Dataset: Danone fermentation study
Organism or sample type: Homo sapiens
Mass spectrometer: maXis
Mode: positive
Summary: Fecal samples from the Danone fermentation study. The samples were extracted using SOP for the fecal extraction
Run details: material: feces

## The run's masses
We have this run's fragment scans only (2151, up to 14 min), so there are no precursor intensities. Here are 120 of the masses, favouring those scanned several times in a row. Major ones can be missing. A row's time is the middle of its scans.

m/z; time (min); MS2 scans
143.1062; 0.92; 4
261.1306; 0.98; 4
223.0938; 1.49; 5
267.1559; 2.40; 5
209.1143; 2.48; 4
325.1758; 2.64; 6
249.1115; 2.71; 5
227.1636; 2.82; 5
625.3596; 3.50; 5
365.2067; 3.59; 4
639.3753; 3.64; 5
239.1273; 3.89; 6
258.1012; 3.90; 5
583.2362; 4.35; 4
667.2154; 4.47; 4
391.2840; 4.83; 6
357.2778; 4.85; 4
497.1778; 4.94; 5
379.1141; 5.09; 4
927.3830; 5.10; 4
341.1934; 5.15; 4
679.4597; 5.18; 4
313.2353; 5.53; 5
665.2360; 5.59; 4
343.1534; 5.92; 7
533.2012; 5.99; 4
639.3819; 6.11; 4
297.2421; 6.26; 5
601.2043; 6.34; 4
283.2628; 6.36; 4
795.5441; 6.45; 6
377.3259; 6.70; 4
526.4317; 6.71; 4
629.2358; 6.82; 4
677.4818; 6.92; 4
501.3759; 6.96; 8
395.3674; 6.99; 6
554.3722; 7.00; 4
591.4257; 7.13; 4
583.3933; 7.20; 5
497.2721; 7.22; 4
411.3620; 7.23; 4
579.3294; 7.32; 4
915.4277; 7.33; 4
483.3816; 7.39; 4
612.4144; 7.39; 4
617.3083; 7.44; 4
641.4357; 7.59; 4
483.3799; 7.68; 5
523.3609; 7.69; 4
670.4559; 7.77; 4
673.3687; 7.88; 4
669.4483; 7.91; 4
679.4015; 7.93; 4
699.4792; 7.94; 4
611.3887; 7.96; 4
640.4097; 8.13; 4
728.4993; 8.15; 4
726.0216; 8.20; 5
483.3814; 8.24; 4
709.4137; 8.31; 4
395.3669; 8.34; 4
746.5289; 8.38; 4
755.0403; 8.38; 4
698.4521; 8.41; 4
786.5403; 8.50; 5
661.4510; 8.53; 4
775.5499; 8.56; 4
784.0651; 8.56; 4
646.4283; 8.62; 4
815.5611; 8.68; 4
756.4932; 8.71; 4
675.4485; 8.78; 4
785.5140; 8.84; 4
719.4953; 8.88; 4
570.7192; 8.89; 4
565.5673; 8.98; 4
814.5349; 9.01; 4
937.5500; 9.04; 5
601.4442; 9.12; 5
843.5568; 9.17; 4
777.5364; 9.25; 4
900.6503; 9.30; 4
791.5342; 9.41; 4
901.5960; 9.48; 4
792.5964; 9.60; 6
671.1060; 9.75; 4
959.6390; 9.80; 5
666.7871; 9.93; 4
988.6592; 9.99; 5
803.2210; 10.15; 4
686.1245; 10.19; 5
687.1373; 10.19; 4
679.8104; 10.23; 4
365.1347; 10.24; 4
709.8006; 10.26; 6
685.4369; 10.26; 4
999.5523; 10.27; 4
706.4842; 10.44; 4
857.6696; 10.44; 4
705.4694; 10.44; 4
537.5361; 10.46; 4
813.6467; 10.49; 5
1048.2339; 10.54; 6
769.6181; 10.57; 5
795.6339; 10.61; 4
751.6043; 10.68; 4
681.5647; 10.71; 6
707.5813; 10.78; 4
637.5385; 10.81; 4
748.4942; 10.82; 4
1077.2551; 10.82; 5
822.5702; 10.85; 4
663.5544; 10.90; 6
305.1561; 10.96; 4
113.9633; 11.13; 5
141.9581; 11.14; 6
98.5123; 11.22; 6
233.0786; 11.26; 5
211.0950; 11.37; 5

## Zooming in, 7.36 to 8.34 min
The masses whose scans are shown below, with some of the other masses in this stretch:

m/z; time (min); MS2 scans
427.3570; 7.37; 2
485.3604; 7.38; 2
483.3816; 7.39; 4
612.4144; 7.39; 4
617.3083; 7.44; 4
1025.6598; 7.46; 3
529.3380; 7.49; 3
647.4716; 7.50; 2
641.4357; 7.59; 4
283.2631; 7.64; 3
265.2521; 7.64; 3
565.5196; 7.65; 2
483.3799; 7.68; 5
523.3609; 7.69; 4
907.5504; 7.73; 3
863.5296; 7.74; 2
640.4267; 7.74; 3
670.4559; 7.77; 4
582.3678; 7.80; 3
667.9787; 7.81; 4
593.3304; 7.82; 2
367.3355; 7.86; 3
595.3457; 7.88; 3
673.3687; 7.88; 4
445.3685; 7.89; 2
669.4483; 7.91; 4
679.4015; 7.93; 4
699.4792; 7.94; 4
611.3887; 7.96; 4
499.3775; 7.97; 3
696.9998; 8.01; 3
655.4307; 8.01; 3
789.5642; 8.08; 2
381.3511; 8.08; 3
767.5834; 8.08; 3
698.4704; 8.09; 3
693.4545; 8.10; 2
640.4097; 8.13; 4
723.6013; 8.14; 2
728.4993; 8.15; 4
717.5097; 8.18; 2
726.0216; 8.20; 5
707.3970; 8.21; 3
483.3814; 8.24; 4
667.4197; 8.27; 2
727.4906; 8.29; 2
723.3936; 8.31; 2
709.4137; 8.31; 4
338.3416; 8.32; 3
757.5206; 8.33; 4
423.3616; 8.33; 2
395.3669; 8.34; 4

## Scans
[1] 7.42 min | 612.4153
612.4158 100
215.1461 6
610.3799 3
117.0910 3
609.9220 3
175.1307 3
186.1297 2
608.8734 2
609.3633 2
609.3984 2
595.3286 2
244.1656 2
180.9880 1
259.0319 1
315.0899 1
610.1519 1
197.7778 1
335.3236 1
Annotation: Low-mass fragments fit 117.0910 C6H13O2+. No confident formula. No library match.

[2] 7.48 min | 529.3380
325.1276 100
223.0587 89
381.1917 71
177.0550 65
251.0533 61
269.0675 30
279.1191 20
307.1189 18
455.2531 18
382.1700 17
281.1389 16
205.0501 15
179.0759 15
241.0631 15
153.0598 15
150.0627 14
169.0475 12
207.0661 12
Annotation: Ion formula probably C28H49O9+. This scan alone may not settle the call.

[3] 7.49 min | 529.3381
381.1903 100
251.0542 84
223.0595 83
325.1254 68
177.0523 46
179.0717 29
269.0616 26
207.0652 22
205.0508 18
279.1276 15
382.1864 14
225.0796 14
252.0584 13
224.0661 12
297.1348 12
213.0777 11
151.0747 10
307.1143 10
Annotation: Ion formula probably C28H49O9+. This scan alone may not settle the call.

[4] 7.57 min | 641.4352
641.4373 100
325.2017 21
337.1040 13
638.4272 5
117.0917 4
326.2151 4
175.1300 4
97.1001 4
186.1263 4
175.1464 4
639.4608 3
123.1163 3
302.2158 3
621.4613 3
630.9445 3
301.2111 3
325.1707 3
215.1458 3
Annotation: Low-mass fragments fit 123.1163 C9H15+, 117.0917 C6H13O2+, 97.1001 C7H13+. No confident formula. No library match.

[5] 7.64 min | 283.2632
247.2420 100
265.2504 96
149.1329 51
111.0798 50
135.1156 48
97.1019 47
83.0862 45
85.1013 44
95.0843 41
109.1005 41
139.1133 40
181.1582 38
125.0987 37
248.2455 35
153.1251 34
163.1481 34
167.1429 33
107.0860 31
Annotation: Ion C18H35O2+, likely [M+H]+ of C18H34O2; structure open. Likely class: Fatty Acyls.
Peak formulas, by exact mass: 247.2420 = C18H31+ (loss of 2 H2O) | 181.1582 = C12H21O+ | 167.1429 = C11H19O+ | 149.1329 = C11H17+ | 111.0798 = C7H11O+ | 109.1005 = C8H13+ | 107.0860 = C8H11+ | 97.1019 = C7H13+ | 85.1013 = C6H13+ | 83.0862 = C6H11+

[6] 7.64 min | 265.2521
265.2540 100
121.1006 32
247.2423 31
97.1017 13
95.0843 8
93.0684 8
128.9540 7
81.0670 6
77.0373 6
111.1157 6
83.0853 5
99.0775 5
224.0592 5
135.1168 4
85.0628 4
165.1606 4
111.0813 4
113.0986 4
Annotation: Elutes with scan 5, and together they fit one molecule, C18H34O2, as [M+H]+ there and [M+H-H2O]+ here. That would make the ion C18H33O+.
Peak formulas, by exact mass: 265.2540 = C18H33O+ (precursor) | 247.2423 = C18H31+ (loss of H2O) | 135.1168 = C10H15+ | 121.1006 = C9H13+ | 111.1157 = C8H15+ | 97.1017 = C7H13+ | 83.0853 = C6H11+

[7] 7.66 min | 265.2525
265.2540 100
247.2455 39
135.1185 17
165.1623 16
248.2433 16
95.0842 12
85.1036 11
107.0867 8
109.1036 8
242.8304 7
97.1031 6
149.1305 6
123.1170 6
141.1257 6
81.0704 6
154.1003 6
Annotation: Comes out with scan 5, and the two masses fit one molecule, C18H34O2, as [M+H]+ there and [M+H-H2O]+ here. So this ion is probably C18H33O+.

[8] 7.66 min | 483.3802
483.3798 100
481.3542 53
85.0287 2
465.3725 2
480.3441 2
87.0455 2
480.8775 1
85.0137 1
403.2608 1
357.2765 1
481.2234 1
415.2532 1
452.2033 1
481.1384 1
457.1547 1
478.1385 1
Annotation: Ion formula probably C30H52NaO3+. This scan alone may not settle the call.

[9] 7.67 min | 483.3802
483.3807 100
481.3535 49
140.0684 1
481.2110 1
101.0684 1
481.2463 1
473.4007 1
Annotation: Ion formula probably C30H52NaO3+. This scan alone may not settle the call.

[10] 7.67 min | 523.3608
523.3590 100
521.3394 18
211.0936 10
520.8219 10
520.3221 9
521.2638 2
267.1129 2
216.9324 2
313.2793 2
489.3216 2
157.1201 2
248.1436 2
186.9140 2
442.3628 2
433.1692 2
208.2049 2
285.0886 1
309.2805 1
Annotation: Ion formula probably C30H51O7+. This scan alone may not settle the call.

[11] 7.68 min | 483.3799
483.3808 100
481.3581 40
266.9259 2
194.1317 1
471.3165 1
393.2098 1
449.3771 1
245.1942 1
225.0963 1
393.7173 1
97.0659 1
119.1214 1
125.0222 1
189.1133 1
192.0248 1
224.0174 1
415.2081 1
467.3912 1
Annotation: Ion formula probably C30H52NaO3+. This scan alone may not settle the call.

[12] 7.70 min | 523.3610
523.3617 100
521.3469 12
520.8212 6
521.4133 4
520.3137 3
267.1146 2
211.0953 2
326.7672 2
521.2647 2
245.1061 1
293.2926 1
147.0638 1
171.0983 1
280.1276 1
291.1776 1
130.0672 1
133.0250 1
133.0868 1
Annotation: Ion formula probably C30H51O7+. This scan alone may not settle the call.

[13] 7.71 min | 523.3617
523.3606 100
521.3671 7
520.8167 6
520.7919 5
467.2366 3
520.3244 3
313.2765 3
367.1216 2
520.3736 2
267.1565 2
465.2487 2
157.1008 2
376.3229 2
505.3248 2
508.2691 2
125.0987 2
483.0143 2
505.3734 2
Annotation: Ion formula probably C30H51O7+. This scan alone may not settle the call.

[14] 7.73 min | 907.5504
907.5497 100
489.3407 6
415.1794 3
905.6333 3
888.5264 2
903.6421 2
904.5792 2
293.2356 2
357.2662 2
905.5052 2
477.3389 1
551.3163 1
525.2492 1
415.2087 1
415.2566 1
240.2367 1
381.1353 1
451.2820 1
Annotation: No confident formula. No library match.

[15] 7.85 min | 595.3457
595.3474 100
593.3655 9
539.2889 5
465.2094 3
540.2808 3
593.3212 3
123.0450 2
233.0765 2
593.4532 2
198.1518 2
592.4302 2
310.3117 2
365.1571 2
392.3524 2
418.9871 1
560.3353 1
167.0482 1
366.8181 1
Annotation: Ion formula probably C30H52NaO10+. This ion alone may not settle the call.

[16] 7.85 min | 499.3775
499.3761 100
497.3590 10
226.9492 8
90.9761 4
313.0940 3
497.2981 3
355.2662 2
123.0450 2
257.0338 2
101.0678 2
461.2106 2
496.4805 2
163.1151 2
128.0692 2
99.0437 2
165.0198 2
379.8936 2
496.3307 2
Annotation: Ion formula probably C30H52NaO4+. This scan alone may not settle the call.

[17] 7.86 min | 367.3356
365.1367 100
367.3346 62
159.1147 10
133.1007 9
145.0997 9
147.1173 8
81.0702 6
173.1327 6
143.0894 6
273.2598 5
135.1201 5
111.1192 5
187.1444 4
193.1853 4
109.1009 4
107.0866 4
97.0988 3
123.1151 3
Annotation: Ion formula C27H43+; adduct and structure open. This scan alone may not settle the call. Some main peaks are unassigned, so the spectrum may be mixed.

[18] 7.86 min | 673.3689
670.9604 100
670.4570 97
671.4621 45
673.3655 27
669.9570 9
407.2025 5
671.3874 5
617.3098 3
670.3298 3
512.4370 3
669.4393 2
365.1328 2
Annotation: Ion formula probably C39H54NaO8+. This ion alone may not settle the call. Some main peaks are unassigned, so the spectrum may be mixed.

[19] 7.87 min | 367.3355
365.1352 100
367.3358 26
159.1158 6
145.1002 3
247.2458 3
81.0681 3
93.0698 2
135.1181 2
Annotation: Ion formula C27H43+; adduct and structure open. This scan alone may not settle the call. Some main peaks are unassigned, so the spectrum may be mixed.

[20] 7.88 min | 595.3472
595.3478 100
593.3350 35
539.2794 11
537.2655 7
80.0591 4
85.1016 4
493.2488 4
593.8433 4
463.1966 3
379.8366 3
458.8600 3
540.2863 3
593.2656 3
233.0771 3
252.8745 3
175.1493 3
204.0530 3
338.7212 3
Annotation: Ion formula probably C30H52NaO10+. This ion alone may not settle the call.

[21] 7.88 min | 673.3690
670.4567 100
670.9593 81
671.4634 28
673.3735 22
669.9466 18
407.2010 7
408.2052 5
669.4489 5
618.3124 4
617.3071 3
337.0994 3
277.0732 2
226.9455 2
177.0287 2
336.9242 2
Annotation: Ion formula probably C39H54NaO8+. This ion alone may not settle the call. Some main peaks are unassigned, so the spectrum may be mixed.

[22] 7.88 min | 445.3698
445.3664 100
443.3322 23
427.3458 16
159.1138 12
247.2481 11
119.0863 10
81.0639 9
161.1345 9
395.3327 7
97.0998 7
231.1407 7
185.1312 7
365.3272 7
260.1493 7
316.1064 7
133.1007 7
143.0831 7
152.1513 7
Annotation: Ion formula probably C29H49O3+. This scan alone may not settle the call.

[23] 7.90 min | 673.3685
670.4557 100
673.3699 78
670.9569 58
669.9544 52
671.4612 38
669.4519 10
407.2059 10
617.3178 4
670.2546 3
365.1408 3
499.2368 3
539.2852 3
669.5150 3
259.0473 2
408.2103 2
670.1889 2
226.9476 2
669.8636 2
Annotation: Ion formula probably C39H54NaO8+. This ion alone may not settle the call. Some main peaks are unassigned, so the spectrum may be mixed.

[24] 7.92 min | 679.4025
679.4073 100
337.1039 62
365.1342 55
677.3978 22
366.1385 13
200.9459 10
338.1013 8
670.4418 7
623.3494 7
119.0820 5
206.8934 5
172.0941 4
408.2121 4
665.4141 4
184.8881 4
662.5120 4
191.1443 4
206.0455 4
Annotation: Ion formula probably C37H59O11+. This scan alone may not settle the call.

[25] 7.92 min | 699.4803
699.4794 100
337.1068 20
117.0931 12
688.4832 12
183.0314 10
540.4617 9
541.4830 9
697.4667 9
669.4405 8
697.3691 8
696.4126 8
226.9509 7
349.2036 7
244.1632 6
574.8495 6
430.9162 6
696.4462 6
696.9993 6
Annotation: Ion formula probably C40H68NaO8+. This ion alone may not settle the call.

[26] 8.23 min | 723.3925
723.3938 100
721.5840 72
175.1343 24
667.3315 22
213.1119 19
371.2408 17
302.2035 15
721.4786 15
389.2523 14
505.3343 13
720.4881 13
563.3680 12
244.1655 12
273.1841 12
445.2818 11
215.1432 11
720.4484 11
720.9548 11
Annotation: Losses from the precursor: C4H8 to 667.3315. No confident formula. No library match.

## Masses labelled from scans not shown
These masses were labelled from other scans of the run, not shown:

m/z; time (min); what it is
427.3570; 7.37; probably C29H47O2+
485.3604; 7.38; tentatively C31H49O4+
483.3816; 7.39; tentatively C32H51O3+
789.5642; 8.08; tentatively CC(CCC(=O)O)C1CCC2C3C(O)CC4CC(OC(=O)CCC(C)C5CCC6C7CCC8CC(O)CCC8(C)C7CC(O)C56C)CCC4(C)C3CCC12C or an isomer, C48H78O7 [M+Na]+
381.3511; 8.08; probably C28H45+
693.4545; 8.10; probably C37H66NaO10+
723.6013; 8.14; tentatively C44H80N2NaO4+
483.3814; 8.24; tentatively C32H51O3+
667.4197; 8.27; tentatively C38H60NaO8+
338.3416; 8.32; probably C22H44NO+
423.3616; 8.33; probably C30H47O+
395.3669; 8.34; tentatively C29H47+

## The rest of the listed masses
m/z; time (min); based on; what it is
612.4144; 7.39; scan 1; unknown
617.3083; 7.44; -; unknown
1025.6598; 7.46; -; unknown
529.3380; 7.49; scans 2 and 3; tentatively C28H49O9+
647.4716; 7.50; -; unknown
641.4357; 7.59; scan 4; unknown
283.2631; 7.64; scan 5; probably C18H34O2 [M+H]+
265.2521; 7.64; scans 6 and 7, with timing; probably [M+H-H2O]+ of the molecule that gives 283.2631 (C18H34O2)
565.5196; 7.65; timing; probably [2M+H]+ of the molecule that gives 283.2631 (C18H34O2)
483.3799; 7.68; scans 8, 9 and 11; tentatively C30H52NaO3+
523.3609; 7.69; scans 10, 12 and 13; tentatively C30H51O7+
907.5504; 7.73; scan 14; unknown
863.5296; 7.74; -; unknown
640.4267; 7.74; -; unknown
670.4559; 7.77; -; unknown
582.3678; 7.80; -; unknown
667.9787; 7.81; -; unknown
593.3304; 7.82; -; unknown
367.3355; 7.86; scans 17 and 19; probably C27H43+ (the spectrum may be mixed)
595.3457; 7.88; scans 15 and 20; tentatively C30H52NaO10+
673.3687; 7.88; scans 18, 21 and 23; tentatively C39H54NaO8+ (the spectrum may be mixed)
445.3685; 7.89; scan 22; tentatively C29H49O3+
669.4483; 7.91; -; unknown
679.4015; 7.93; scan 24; tentatively C37H59O11+
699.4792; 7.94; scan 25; tentatively C40H68NaO8+
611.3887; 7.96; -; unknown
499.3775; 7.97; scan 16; tentatively C30H52NaO4+
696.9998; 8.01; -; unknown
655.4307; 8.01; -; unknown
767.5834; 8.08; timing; probably [M+H]+ of the molecule that gives 789.5642 (C48H78O7)
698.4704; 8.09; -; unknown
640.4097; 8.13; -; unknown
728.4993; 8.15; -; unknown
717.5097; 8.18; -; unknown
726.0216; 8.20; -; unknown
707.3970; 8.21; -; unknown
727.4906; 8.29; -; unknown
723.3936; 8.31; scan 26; unknown
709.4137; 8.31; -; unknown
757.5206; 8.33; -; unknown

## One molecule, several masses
- At 7.64 min, 3 masses probably come from one molecule, C18H34O2: 283.2631 [M+H]+, 265.2521 [M+H-H2O]+ and 565.5196 [2M+H]+.
- At 8.08 min, 2 masses probably come from one molecule, tentatively CC(CCC(=O)O)C1CCC2C3C(O)CC4CC(OC(=O)CCC(C)C5CCC6C7CCC8CC(O)CCC8(C)C7CC(O)C56C)CCC4(C)C3CCC12C or an isomer (C48H78O7): 789.5642 [M+Na]+ and 767.5834 [M+H]+.